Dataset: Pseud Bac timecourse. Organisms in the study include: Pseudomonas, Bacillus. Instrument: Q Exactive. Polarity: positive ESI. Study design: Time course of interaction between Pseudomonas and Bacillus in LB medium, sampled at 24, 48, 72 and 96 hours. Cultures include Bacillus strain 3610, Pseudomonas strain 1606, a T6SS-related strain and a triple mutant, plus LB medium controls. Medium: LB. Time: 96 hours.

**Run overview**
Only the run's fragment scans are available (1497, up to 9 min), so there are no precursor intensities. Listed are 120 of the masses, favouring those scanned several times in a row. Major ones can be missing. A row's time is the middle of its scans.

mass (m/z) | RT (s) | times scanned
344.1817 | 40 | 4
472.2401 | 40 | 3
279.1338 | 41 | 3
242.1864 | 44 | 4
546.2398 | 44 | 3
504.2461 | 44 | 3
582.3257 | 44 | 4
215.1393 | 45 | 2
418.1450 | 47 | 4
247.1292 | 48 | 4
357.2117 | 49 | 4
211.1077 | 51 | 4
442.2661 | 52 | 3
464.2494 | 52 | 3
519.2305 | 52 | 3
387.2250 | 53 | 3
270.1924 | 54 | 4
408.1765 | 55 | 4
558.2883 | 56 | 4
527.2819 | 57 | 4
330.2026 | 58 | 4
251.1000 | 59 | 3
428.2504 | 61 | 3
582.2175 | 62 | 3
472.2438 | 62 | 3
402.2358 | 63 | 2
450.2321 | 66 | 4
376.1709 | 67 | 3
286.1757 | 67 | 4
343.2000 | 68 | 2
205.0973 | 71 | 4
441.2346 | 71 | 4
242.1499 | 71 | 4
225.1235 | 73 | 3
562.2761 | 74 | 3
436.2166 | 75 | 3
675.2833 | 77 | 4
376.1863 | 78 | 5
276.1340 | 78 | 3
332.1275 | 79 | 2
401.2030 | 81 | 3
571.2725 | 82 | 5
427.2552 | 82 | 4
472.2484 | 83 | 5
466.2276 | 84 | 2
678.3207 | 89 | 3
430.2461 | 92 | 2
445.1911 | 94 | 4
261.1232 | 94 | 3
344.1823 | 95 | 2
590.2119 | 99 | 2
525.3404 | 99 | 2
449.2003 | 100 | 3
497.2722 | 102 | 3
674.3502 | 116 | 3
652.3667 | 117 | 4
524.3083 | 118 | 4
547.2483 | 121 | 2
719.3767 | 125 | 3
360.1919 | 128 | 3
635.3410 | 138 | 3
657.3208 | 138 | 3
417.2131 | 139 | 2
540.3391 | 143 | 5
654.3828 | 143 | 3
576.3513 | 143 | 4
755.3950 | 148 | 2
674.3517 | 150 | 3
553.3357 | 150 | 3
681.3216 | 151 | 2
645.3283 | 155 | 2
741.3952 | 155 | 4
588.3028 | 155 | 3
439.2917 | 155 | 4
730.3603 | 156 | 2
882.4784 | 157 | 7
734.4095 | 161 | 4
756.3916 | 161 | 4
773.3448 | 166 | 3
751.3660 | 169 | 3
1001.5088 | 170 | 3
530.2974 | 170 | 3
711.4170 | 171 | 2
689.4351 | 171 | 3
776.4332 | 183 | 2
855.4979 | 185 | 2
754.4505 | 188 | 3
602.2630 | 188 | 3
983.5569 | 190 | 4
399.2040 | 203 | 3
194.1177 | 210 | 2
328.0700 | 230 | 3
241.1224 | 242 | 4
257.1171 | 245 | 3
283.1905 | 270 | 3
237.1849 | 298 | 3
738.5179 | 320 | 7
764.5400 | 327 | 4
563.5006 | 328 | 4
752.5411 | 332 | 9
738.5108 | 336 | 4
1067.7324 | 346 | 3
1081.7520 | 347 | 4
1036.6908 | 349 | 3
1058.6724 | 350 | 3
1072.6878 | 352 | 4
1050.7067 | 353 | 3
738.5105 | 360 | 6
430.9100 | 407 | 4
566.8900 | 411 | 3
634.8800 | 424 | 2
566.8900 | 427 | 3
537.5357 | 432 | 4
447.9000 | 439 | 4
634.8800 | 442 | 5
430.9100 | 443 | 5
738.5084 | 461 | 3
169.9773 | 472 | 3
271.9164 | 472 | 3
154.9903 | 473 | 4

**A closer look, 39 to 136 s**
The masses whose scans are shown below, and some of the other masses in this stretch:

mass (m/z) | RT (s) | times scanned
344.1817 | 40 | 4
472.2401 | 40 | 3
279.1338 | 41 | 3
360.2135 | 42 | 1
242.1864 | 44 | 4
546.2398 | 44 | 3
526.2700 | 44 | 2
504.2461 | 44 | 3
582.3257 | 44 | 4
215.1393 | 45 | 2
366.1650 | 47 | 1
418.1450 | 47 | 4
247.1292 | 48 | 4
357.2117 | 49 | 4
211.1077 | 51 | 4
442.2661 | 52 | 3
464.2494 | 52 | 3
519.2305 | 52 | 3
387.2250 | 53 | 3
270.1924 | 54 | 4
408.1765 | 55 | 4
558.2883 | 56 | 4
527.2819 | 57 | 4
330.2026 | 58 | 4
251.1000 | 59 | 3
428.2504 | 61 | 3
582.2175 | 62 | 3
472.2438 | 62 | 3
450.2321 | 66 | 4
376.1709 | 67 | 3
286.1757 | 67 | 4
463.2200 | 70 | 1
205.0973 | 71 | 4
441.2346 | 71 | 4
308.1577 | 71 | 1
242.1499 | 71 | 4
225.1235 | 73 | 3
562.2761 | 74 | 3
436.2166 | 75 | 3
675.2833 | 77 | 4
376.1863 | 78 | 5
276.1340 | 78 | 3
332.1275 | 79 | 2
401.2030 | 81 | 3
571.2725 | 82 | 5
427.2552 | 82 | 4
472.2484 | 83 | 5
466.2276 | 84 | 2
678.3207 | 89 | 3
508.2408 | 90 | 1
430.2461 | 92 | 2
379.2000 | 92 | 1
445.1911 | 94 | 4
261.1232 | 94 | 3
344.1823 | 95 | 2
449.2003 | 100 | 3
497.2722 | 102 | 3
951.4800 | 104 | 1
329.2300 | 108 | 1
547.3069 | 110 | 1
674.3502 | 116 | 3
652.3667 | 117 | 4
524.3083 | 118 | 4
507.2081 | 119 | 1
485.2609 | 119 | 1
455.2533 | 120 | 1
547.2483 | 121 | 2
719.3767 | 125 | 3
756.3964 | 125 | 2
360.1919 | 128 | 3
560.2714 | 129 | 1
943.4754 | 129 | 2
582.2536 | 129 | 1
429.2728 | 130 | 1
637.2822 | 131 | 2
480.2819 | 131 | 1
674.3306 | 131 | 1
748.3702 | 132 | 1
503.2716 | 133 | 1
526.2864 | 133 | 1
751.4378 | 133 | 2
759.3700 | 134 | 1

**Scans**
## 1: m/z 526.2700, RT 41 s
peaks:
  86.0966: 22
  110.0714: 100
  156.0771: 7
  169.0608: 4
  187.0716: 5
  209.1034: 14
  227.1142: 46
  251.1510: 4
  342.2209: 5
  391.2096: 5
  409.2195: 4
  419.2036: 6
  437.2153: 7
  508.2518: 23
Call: Small ions: 156.0771 C6H10N3O2+, 110.0714 C5H8N3+, 86.0966 C5H12N+.

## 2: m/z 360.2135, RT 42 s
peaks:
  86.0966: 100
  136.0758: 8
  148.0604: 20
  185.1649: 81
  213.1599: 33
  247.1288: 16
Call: C16H30N3O6+; most likely C16H29N3O6 as [M+H]+. No structure assigned. (p = 1.00). Class: Polypeptides.
Candidates for C16H29N3O6 [M+H]+, with the chance of each:
Leu-Val-Glu, CC(C)CC(N)C(=O)NC(C(=O)NC(CCC(=O)O)C(=O)O)C(C)C, p=0.18
Ile-Val-Glu, CCC(C)C(N)C(=O)NC(C(=O)NC(CCC(=O)O)C(=O)O)C(C)C, p=0.09
Val-Leu-Glu, CC(C)CC(NC(=O)C(N)C(C)C)C(=O)NC(CCC(=O)O)C(=O)O, p=0.04
something else, p=0.69
Assigned peaks:
86.0966 = C5H12N+
136.0758 = C8H10NO+
148.0604 = C5H10NO4+
185.1649 = C10H21N2O+
213.1599 = C11H21N2O2+
247.1288 = C10H19N2O5+

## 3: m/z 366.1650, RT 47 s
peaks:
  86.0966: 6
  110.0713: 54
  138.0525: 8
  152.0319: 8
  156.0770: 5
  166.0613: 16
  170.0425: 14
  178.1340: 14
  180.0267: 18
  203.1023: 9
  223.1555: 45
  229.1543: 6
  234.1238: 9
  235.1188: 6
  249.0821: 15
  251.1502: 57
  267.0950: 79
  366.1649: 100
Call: C15H25N3NaO6+; most likely C15H25N3O6 as [M+Na]+. No structure assigned. (p = 0.87).
Candidates for C15H25N3O6 [M+Na]+, with the chance of each:
Pro-Glu-Val, CC(C)C(NC(=O)C(CCC(=O)O)NC(=O)C1CCCN1)C(=O)O, p=0.49
something else, p=0.51
Assigned peaks:
86.0966 = C5H12N+
110.0713 = C5H8N3+
138.0525 = C5H9NNaO2+
152.0319 = C5H7NNaO3+
156.0770 = C6H10N3O2+
166.0613 = C7H8N3O2+
170.0425 = C5H9NNaO4+
178.1340 = C10H16N3+
180.0267 = C6H7NNaO4+
203.1023 = C8H15N2O4+
229.1543 = C11H21N2O3+
234.1238 = C12H16N3O2+
267.0950 = C10H16N2NaO5+ (C5H9NO lost)
366.1649 = C15H25N3NaO6+ (precursor)

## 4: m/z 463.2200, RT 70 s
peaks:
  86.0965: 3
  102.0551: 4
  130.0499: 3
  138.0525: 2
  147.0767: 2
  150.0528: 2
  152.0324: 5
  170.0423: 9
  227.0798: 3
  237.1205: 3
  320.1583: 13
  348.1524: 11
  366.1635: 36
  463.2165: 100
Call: Small ions: 147.0767 C5H11N2O3+, 130.0499 C5H8NO3+, 102.0551 C4H8NO2+, 86.0965 C5H12N+.

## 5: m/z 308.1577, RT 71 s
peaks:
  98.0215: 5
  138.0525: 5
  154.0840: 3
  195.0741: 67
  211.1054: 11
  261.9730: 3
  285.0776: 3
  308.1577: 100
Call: C13H23N3NaO4+; most likely C13H23N3O4 as [M+Na]+. No structure assigned. (p = 0.89).
Assigned peaks:
98.0215 = C2H5NNaO2+
138.0525 = C5H9NNaO2+
154.0840 = C6H13NNaO2+
195.0741 = C7H12N2NaO3+
211.1054 = C8H16N2NaO3+ (C5H7NO lost)
308.1577 = C13H23N3NaO4+ (precursor)

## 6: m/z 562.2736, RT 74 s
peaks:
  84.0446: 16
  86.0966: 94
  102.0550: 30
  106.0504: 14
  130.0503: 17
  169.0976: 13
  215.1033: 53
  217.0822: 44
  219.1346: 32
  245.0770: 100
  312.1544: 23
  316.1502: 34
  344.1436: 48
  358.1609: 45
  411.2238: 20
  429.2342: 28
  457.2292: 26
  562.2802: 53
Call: Small ions: 169.0976 C8H13N2O2+, 130.0503 C5H8NO3+, 106.0504 C3H8NO3+, 102.0550 C4H8NO2+, 86.0966 C5H12N+, 84.0446 C4H6NO+.

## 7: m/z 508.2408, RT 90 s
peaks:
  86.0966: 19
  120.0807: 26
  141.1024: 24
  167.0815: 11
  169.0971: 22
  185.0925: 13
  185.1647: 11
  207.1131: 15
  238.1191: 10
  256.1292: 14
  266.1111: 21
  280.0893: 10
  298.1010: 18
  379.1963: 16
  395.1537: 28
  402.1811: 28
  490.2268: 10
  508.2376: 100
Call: C23H34N5O8+; most likely C23H33N5O8 as [M+H]+. No structure assigned. (p = 0.90). Class: Polypeptides. A better scan would help confirm this.
Candidates for C23H33N5O8 [M+H]+, with the chance of each:
CC(N)C(=O)N1CCCC1C(=O)NC(CO)C(=O)NC(Cc1ccccc1)C(=O)NC(CO)C(=O)O (in silico), p=0.16
something else, p=0.84
Assigned peaks:
86.0966 = C5H12N+
120.0807 = C8H10N+
141.1024 = C7H13N2O+
167.0815 = C8H11N2O2+
169.0971 = C8H13N2O2+
185.0925 = C8H13N2O3+
185.1647 = C10H21N2O+
207.1131 = C11H15N2O2+
238.1191 = C11H16N3O3+
256.1292 = C11H18N3O4+
280.0893 = C7H14N5O7+
379.1963 = C18H27N4O5+
508.2376 = C23H34N5O8+ (precursor)

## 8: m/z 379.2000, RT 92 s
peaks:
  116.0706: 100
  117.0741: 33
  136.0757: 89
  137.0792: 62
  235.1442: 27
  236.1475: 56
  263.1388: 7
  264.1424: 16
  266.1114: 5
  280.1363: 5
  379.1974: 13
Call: Small ions: 136.0757 C8H10NO+, 116.0706 C5H10NO2+.

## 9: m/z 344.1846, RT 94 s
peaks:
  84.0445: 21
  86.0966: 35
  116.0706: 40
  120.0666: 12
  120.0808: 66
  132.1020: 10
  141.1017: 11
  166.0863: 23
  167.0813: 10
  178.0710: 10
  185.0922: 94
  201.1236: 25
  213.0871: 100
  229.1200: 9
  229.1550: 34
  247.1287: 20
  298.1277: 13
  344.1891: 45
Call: Tentative composition C20H26NO4+. Some main peaks are unassigned, so the spectrum may be mixed.

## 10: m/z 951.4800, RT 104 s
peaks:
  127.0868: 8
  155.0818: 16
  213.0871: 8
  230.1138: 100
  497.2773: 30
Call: Small ions: 155.0818 C7H11N2O2+, 127.0868 C6H11N2O+.

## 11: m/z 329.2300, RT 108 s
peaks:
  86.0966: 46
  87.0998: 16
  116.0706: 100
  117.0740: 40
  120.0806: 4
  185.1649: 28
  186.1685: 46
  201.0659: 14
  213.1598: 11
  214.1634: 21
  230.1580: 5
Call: Small ions: 116.0706 C5H10NO2+, 86.0966 C5H12N+.

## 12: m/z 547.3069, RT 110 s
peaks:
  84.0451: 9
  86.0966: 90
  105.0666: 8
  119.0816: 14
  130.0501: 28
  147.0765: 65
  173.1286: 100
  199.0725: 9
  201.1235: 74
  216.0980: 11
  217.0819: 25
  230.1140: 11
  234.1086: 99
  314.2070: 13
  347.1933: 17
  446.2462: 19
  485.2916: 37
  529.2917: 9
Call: Small ions: 173.1286 C8H17N2O2+, 147.0765 C5H11N2O3+, 130.0501 C5H8NO3+, 119.0816 C4H11N2O2+, 86.0966 C5H12N+, 84.0451 C4H6NO+.

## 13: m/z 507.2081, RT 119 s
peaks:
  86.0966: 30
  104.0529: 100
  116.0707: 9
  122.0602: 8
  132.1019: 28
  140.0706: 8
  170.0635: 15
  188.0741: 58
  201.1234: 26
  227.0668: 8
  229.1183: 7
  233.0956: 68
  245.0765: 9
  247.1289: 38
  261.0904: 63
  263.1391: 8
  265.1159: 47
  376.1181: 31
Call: Small ions: 140.0706 C7H10NO2+, 132.1019 C6H14NO2+, 122.0602 C7H8NO+, 116.0707 C5H10NO2+, 86.0966 C5H12N+.

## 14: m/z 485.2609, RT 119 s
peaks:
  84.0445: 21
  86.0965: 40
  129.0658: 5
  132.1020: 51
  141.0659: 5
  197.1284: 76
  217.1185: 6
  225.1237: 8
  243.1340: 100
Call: Tentative composition C22H37N4O8+. (p = 0.90). Class: Carboxylic acids and derivatives.
Assigned peaks:
84.0445 = C4H6NO+
86.0965 = C5H12N+
129.0658 = C5H9N2O2+
132.1020 = C6H14NO2+
141.0659 = C6H9N2O2+
197.1284 = C10H17N2O2+
217.1185 = C9H17N2O4+
225.1237 = C11H17N2O3+
243.1340 = C11H19N2O4+

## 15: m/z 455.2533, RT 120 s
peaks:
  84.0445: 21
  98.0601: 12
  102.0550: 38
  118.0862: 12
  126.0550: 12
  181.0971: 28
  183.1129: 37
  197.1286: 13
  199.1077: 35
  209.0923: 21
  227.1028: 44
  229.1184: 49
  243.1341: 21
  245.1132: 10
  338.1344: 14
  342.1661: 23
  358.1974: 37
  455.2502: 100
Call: Small ions: 126.0550 C6H8NO2+, 118.0862 C5H12NO2+, 102.0550 C4H8NO2+, 98.0601 C5H8NO+, 84.0445 C4H6NO+.

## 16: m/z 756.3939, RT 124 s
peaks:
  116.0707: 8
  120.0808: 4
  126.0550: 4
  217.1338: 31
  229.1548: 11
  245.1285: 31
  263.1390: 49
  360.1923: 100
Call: Tentative composition C37H54N7O10+. A better scan would help confirm this. (p = 0.85).
Assigned peaks:
116.0707 = C5H10NO2+
120.0808 = C8H10N+
126.0550 = C6H8NO2+
217.1338 = C13H17N2O+
229.1548 = C11H21N2O3+
245.1285 = C14H17N2O2+
263.1390 = C14H19N2O3+

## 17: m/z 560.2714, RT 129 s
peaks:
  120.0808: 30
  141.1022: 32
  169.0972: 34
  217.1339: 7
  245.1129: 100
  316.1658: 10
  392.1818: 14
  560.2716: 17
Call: [M+H]+ of C27H37N5O8; probably CC(N)C(=O)N1CCCC1C(=O)NC(Cc1ccccc1)C(=O)N1CCCC1C(=O)NC(CCC(=O)O)C(=O)O or a near isomer. (p = 0.77). Class: Polypeptides.
Assigned peaks:
120.0808 = C8H10N+
141.1022 = C7H13N2O+
169.0972 = C8H13N2O2+
217.1339 = C13H17N2O+
245.1129 = C10H17N2O5+
316.1658 = C17H22N3O3+
392.1818 = C19H26N3O6+
560.2716 = C27H38N5O8+ (precursor)

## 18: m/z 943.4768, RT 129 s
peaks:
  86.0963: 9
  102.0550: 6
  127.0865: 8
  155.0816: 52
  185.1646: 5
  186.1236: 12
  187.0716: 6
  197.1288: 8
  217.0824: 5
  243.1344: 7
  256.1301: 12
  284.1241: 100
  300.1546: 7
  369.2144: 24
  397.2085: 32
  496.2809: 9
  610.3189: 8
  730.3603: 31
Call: Small ions: 155.0816 C7H11N2O2+, 127.0865 C6H11N2O+, 102.0550 C4H8NO2+, 86.0963 C5H12N+.

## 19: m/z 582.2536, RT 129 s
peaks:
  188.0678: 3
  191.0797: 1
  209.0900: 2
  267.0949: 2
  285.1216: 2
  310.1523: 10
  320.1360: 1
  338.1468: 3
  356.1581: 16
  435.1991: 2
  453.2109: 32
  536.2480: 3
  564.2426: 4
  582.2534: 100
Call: Comes out with scan 17, and the two masses fit one molecule, C27H37N5O8, as [M+H]+ there and [M+Na]+ here. [M+Na]+ of C27H37N5O8; probably CC(N)C(=O)N1CCCC1C(=O)NC(Cc1ccccc1)C(=O)N1CCCC1C(=O)NC(CCC(=O)O)C(=O)O or a near isomer. (p = 0.74).
Assigned peaks:
188.0678 = C9H11NNaO2+
191.0797 = C8H12N2NaO2+
209.0900 = C8H14N2NaO3+
267.0949 = C10H16N2NaO5+
285.1216 = C14H18N2NaO3+
453.2109 = C22H30N4NaO5+
536.2480 = C26H35N5NaO6+ (CH2O2 lost)
564.2426 = C27H35N5NaO7+ (H2O lost)
582.2534 = C27H37N5NaO8+ (precursor)

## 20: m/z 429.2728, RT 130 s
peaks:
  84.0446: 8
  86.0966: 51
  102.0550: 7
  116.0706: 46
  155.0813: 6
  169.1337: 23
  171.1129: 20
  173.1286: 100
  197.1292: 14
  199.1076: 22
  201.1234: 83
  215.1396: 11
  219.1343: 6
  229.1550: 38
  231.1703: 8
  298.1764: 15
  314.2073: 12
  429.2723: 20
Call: C20H37N4O6+; most likely C20H36N4O6 as [M+H]+. No structure assigned. (p = 0.81).
Assigned peaks:
84.0446 = C4H6NO+
86.0966 = C5H12N+
102.0550 = C4H8NO2+
116.0706 = C5H10NO2+
155.0813 = C7H11N2O2+
169.1337 = C9H17N2O+
171.1129 = C8H15N2O2+
173.1286 = C8H17N2O2+
197.1292 = C10H17N2O2+
199.1076 = C9H15N2O3+
201.1234 = C9H17N2O3+
215.1396 = C10H19N2O3+
219.1343 = C9H19N2O4+
229.1550 = C11H21N2O3+
231.1703 = C11H23N2O3+
298.1764 = C14H24N3O4+
314.2073 = C15H28N3O4+
429.2723 = C20H37N4O6+ (precursor)

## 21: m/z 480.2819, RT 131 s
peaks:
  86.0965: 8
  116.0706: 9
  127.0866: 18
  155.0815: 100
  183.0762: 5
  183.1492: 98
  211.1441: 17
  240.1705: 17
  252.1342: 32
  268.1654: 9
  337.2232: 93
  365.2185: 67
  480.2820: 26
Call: [M+H]+ of C23H37N5O6; a weak lead is CCC(C)C(NC(=O)C1CCCN1C(=O)CNC(=O)C1CCCN1)C(=O)N1CCCC1C(=O)O or something close to it. (p = 0.57). Class: Polypeptides.
Assigned peaks:
86.0965 = C5H12N+
116.0706 = C5H10NO2+
127.0866 = C6H11N2O+
155.0815 = C7H11N2O2+
183.0762 = C8H11N2O3+
183.1492 = C10H19N2O+
211.1441 = C11H19N2O2+
240.1705 = C12H22N3O2+
252.1342 = C12H18N3O3+
268.1654 = C13H22N3O3+
337.2232 = C17H29N4O3+
365.2185 = C18H29N4O4+
480.2820 = C23H38N5O6+ (precursor)

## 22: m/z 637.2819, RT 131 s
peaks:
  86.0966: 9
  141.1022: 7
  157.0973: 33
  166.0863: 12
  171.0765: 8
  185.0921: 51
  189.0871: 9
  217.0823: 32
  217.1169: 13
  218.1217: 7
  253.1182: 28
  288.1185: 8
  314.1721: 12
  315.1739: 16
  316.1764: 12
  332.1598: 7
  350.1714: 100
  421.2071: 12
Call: C28H41N6O11+; most likely C28H40N6O11 as [M+H]+. No structure assigned. A better scan would help confirm this. (p = 0.92).
Assigned peaks:
86.0966 = C5H12N+
141.1022 = C7H13N2O+
157.0973 = C7H13N2O2+
166.0863 = C9H12NO2+
171.0765 = C7H11N2O3+
185.0921 = C8H13N2O3+
189.0871 = C7H13N2O4+
217.0823 = C8H13N2O5+
253.1182 = C12H17N2O4+
288.1185 = C11H18N3O6+
314.1721 = C14H24N3O5+
315.1739 = C23H23O+
332.1598 = C17H22N3O4+
350.1714 = C17H24N3O5+

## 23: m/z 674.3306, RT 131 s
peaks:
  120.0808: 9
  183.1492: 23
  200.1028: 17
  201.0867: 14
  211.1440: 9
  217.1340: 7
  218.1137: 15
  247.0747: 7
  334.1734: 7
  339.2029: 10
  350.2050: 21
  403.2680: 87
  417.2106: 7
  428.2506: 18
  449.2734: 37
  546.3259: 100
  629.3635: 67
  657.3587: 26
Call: Small ions: 120.0808 C8H10N+.

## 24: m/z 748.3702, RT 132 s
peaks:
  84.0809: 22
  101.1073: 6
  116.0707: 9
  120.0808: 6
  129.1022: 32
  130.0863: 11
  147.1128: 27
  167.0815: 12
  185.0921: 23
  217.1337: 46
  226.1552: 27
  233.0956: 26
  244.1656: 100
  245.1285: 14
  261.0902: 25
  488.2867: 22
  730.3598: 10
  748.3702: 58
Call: [M+H]+ of C35H53N7O9S; probably CSCCC(NC(=O)C(N)CCC(=O)O)C(=O)N1CCCC1C(=O)NC(Cc1ccccc1)C(=O)N1CCCC1C(=O)NC(CCCCN)C(=O)O or a near isomer. (p = 0.78). Class: Polypeptides.
Assigned peaks:
84.0809 = C5H10N+
101.1073 = C5H13N2+
116.0707 = C5H10NO2+
120.0808 = C8H10N+
129.1022 = C6H13N2O+
130.0863 = C6H12NO2+
147.1128 = C6H15N2O2+
167.0815 = C8H11N2O2+
185.0921 = C8H13N2O3+
217.1337 = C13H17N2O+
226.1552 = C11H20N3O2+
244.1656 = C11H22N3O3+
245.1285 = C14H17N2O2+
730.3598 = C35H52N7O8S+ (H2O lost)
748.3702 = C35H54N7O9S+ (precursor)

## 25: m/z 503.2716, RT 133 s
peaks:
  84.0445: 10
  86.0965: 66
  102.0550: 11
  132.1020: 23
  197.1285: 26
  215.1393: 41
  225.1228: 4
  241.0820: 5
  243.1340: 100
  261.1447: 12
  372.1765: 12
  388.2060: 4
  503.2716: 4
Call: [M+H]+ of C22H38N4O9; a weak lead is CC(C)CC(N)C(=O)NC(CCC(=O)O)C(=O)NC(CCC(=O)O)C(=O)NC(CC(C)C)C(=O)O or something close to it. (p = 0.52). Class: Polypeptides.
Candidates for C22H38N4O9 [M+H]+, with the chance of each:
CC(C)CC(N)C(=O)NC(CCC(=O)O)C(=O)NC(CCC(=O)O)C(=O)NC(CC(C)C)C(=O)O, p=0.34
something else, p=0.66
Assigned peaks:
84.0445 = C4H6NO+
86.0965 = C5H12N+
102.0550 = C4H8NO2+
132.1020 = C6H14NO2+
197.1285 = C10H17N2O2+
215.1393 = C10H19N2O3+
225.1228 = C11H17N2O3+
241.0820 = C10H13N2O5+
243.1340 = C11H19N2O4+
261.1447 = C11H21N2O5+
372.1765 = C16H26N3O7+
503.2716 = C22H39N4O9+ (precursor)

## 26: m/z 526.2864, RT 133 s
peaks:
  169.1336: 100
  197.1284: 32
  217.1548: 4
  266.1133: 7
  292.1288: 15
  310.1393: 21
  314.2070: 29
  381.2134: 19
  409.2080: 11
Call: C24H40N5O8+; most likely C24H39N5O8 as [M+H]+. No structure assigned. (p = 0.89).
Candidates for C24H39N5O8 [M+H]+, with the chance of each:
CC(C)C(NC(=O)C(NC(=O)C1CCCN1C(=O)C(NC(=O)C1CCC(=O)N1)C(C)O)C(C)C)C(=O)O (in silico), p=0.15
something else, p=0.85
Assigned peaks:
169.1336 = C9H17N2O+
197.1284 = C10H17N2O2+
217.1548 = C10H21N2O3+
266.1133 = C12H16N3O4+
292.1288 = C14H18N3O4+
310.1393 = C14H20N3O5+
314.2070 = C15H28N3O4+
381.2134 = C18H29N4O5+
409.2080 = C19H29N4O6+

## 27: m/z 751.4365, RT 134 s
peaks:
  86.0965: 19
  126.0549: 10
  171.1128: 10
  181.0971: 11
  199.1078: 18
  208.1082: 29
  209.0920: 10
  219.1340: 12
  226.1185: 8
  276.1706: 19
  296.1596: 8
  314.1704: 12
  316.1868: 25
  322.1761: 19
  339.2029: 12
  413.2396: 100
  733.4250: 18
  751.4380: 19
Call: Neutral losses: H2O to 733.4250. Small ions: 171.1128 C8H15N2O2+, 126.0549 C6H8NO2+, 86.0965 C5H12N+.

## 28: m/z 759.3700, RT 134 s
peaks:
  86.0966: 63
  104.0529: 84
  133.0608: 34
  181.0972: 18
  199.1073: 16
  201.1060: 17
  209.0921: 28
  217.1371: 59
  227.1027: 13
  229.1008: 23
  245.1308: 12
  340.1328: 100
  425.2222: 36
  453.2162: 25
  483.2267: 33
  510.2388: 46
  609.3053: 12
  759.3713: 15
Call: Tentative composition C32H55N8O11S+. (p = 0.64).
Candidates for C32H54N8O11S [M+H]+, with the chance of each:
CSCCC(NC(=O)C1CCCN1C(=O)C(N)CCC(=O)O)C(=O)NC(CC(C)C)C(=O)NCC(=O)NC(C(=O)NC(CC(N)=O)C(=O)O)C(C)C (in silico), p=0.16
something else, p=0.84
Assigned peaks:
86.0966 = C5H12N+
104.0529 = C4H10NS+
133.0608 = C4H9N2O3+
199.1073 = C9H15N2O3+
217.1371 = C10H21N2OS+
759.3713 = C32H55N8O11S+ (precursor)

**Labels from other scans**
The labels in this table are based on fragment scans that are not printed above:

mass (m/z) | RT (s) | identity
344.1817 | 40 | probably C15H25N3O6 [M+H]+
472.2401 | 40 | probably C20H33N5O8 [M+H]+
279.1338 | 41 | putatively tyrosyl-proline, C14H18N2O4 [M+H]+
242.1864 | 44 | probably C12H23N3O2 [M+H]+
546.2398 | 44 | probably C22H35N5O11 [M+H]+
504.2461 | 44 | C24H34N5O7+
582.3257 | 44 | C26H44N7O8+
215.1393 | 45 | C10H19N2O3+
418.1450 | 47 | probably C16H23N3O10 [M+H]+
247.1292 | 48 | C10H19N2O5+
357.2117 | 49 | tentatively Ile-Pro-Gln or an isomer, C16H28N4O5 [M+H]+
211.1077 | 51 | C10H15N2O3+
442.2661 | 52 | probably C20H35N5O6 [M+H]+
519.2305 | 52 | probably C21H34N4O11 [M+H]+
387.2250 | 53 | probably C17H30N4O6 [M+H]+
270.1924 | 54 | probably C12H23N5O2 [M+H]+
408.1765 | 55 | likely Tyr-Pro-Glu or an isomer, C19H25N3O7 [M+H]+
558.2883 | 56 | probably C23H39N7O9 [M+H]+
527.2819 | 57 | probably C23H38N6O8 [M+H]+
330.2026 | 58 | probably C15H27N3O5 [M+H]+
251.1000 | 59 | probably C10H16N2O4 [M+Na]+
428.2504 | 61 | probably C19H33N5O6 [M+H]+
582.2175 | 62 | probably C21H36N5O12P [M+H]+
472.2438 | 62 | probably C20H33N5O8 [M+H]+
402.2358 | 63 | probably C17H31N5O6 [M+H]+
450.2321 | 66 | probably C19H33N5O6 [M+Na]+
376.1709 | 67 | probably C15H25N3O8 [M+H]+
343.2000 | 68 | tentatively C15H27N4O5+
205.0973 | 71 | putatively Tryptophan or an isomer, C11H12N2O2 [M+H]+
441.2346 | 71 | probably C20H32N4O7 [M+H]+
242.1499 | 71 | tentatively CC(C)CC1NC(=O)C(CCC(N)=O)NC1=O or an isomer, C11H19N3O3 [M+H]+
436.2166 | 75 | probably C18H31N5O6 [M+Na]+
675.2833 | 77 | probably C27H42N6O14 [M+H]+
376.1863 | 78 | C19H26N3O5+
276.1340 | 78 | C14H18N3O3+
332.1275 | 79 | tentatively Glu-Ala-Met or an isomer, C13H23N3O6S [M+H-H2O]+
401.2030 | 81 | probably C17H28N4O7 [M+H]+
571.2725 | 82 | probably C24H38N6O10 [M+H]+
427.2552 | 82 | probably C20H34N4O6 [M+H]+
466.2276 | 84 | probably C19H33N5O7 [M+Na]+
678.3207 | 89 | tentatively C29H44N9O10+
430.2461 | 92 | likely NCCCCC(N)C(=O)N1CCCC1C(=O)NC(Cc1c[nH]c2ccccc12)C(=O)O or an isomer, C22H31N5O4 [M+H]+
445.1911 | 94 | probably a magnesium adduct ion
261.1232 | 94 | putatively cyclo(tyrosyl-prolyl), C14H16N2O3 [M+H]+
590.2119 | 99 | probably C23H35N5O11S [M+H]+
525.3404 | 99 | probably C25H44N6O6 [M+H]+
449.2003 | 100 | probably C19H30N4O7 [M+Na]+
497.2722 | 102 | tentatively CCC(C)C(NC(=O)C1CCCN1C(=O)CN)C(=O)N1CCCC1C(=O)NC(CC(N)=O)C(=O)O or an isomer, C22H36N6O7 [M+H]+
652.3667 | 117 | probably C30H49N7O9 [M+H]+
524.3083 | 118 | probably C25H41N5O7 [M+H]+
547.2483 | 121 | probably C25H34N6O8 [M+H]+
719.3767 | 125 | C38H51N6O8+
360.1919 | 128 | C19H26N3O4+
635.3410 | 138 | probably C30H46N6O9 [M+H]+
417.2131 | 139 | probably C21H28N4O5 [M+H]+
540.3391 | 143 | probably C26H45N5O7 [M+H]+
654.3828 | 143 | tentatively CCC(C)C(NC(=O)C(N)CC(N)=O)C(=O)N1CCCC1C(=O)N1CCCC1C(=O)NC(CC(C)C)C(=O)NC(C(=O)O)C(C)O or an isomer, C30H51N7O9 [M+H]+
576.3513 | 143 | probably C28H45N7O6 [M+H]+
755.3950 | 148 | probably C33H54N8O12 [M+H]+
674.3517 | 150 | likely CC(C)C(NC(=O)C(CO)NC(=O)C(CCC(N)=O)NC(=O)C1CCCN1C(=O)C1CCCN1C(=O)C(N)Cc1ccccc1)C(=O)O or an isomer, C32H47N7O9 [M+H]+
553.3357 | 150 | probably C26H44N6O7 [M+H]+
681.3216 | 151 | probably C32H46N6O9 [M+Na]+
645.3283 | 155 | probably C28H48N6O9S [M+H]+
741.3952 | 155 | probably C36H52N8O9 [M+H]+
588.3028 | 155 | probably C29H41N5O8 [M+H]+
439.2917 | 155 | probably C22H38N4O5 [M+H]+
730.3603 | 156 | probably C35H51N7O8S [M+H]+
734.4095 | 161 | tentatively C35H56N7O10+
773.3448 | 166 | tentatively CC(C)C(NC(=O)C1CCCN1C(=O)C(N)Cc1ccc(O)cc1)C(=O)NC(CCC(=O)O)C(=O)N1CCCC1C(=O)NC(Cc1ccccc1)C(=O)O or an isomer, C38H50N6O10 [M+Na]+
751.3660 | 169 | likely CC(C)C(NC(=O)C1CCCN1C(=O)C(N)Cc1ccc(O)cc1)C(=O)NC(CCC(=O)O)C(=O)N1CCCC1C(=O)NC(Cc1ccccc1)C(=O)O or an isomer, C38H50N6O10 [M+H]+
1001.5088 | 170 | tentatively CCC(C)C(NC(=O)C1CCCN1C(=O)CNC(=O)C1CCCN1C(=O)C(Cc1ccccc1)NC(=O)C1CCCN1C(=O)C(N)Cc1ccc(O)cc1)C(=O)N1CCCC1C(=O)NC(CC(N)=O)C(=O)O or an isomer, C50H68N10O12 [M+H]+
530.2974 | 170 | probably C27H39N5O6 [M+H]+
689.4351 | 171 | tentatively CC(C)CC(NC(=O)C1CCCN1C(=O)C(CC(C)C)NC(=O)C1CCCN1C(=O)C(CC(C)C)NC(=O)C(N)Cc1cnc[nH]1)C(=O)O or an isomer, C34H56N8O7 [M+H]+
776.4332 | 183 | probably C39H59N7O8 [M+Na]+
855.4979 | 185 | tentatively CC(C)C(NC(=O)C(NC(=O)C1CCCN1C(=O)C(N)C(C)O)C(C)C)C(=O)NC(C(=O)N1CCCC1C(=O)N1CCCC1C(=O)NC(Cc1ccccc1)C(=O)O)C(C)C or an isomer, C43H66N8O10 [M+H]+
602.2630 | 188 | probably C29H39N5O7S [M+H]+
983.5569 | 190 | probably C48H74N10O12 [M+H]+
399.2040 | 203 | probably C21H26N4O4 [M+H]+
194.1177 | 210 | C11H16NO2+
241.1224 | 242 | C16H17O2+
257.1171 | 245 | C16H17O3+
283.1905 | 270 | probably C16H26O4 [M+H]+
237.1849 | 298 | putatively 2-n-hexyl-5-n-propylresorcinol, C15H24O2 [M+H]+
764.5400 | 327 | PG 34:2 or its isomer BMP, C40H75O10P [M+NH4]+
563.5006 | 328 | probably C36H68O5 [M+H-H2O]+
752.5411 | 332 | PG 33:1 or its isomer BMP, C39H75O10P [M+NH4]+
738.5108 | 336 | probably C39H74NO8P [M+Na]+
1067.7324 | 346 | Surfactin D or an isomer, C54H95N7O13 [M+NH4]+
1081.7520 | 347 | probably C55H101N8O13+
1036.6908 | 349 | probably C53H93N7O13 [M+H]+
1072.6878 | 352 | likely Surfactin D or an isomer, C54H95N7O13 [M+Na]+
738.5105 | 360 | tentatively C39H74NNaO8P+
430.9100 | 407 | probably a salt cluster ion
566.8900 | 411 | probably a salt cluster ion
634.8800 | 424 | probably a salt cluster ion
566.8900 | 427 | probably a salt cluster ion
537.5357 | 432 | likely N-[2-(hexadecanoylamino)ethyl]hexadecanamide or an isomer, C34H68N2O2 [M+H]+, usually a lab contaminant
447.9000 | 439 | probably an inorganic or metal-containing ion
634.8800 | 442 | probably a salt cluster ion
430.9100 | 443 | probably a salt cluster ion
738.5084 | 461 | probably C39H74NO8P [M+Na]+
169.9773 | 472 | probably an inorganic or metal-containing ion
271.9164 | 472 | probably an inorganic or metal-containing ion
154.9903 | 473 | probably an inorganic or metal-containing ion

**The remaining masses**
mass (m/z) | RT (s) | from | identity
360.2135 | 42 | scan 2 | probably C16H29N3O6 [M+H]+
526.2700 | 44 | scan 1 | not assigned
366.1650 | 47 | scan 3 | probably C15H25N3O6 [M+Na]+
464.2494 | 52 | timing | probably [M+Na]+ of the molecule that gives 442.2661 (C20H35N5O6)
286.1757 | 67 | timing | probably [M+H]+ of the molecule that gives 308.1577 (C13H23N3O4)
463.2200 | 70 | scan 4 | not assigned
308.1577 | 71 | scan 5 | probably C13H23N3O4 [M+Na]+
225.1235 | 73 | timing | probably [M+H-NH3]+ of the molecule that gives 242.1499 (tentatively CC(C)CC1NC(=O)C(CCC(N)=O)NC1=O or an isomer)
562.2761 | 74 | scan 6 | not assigned
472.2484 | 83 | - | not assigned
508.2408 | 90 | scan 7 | probably C23H33N5O8 [M+H]+
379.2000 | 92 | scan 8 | not assigned
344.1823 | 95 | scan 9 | tentatively C20H26NO4+ (the spectrum may be mixed)
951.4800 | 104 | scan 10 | not assigned
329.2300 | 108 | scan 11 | not assigned
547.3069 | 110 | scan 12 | not assigned
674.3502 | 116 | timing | probably [M+Na]+ of the molecule that gives 652.3667 (C30H49N7O9)
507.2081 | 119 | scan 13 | not assigned
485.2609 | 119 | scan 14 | tentatively C22H37N4O8+
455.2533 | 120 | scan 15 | not assigned
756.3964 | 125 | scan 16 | tentatively C37H54N7O10+
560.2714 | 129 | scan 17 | likely CC(N)C(=O)N1CCCC1C(=O)NC(Cc1ccccc1)C(=O)N1CCCC1C(=O)NC(CCC(=O)O)C(=O)O or an isomer, C27H37N5O8 [M+H]+
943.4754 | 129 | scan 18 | not assigned
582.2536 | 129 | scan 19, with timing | probably [M+Na]+ of the molecule that gives 560.2714 (C27H37N5O8)
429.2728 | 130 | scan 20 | probably C20H36N4O6 [M+H]+
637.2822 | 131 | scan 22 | probably C28H40N6O11 [M+H]+
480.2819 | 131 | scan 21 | tentatively CCC(C)C(NC(=O)C1CCCN1C(=O)CNC(=O)C1CCCN1)C(=O)N1CCCC1C(=O)O or an isomer, C23H37N5O6 [M+H]+
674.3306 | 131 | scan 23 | not assigned
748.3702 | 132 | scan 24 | likely CSCCC(NC(=O)C(N)CCC(=O)O)C(=O)N1CCCC1C(=O)NC(Cc1ccccc1)C(=O)N1CCCC1C(=O)NC(CCCCN)C(=O)O or an isomer, C35H53N7O9S [M+H]+
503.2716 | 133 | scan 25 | tentatively CC(C)CC(N)C(=O)NC(CCC(=O)O)C(=O)NC(CCC(=O)O)C(=O)NC(CC(C)C)C(=O)O or an isomer, C22H38N4O9 [M+H]+
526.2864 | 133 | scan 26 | probably C24H39N5O8 [M+H]+
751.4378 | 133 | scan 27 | not assigned
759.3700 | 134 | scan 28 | tentatively C32H55N8O11S+
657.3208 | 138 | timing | probably [M+Na]+ of the molecule that gives 635.3410 (C30H46N6O9)
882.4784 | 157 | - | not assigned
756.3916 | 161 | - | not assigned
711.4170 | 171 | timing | probably [M+Na]+ of the molecule that gives 689.4351 (C34H56N8O7)
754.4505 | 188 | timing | probably [M+H]+ of the molecule that gives 776.4332 (C39H59N7O8)
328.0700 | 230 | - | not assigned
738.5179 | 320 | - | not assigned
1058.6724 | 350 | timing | probably [M+Na]+ of the molecule that gives 1036.6908 (C53H93N7O13)
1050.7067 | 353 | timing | probably [M+H]+ of the molecule that gives 1072.6878 (likely Surfactin D or an isomer)

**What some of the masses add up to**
- At 52 s, 2 masses probably come from one molecule, C20H35N5O6: 442.2661 [M+H]+ and 464.2494 [M+Na]+.
- At 71 s, 2 masses probably come from one molecule, C13H23N3O4: 308.1577 [M+Na]+ and 286.1757 [M+H]+.
- At 71 s, 2 masses probably come from one molecule, tentatively CC(C)CC1NC(=O)C(CCC(N)=O)NC1=O or an isomer (C11H19N3O3): 242.1499 [M+H]+ and 225.1235 [M+H-NH3]+.
- At 117 s, 2 masses probably come from one molecule, C30H49N7O9: 652.3667 [M+H]+ and 674.3502 [M+Na]+.
- At 129 s, 2 masses probably come from one molecule, likely CC(N)C(=O)N1CCCC1C(=O)NC(Cc1ccccc1)C(=O)N1CCCC1C(=O)NC(CCC(=O)O)C(=O)O or an isomer (C27H37N5O8): 560.2714 [M+H]+ and 582.2536 [M+Na]+.
- At 138 s, 2 masses probably come from one molecule, C30H46N6O9: 635.3410 [M+H]+ and 657.3208 [M+Na]+.
- At 171 s, 2 masses probably come from one molecule, tentatively CC(C)CC(NC(=O)C1CCCN1C(=O)C(CC(C)C)NC(=O)C1CCCN1C(=O)C(CC(C)C)NC(=O)C(N)Cc1cnc[nH]1)C(=O)O or an isomer (C34H56N8O7): 689.4351 [M+H]+ and 711.4170 [M+Na]+.
- At 183 s, 2 masses probably come from one molecule, C39H59N7O8: 776.4332 [M+Na]+ and 754.4505 [M+H]+.
- At 349 s, 2 masses probably come from one molecule, C53H93N7O13: 1036.6908 [M+H]+ and 1058.6724 [M+Na]+.
- At 352 s, 2 masses probably come from one molecule, likely Surfactin D or an isomer (C54H95N7O13): 1072.6878 [M+Na]+ and 1050.7067 [M+H]+.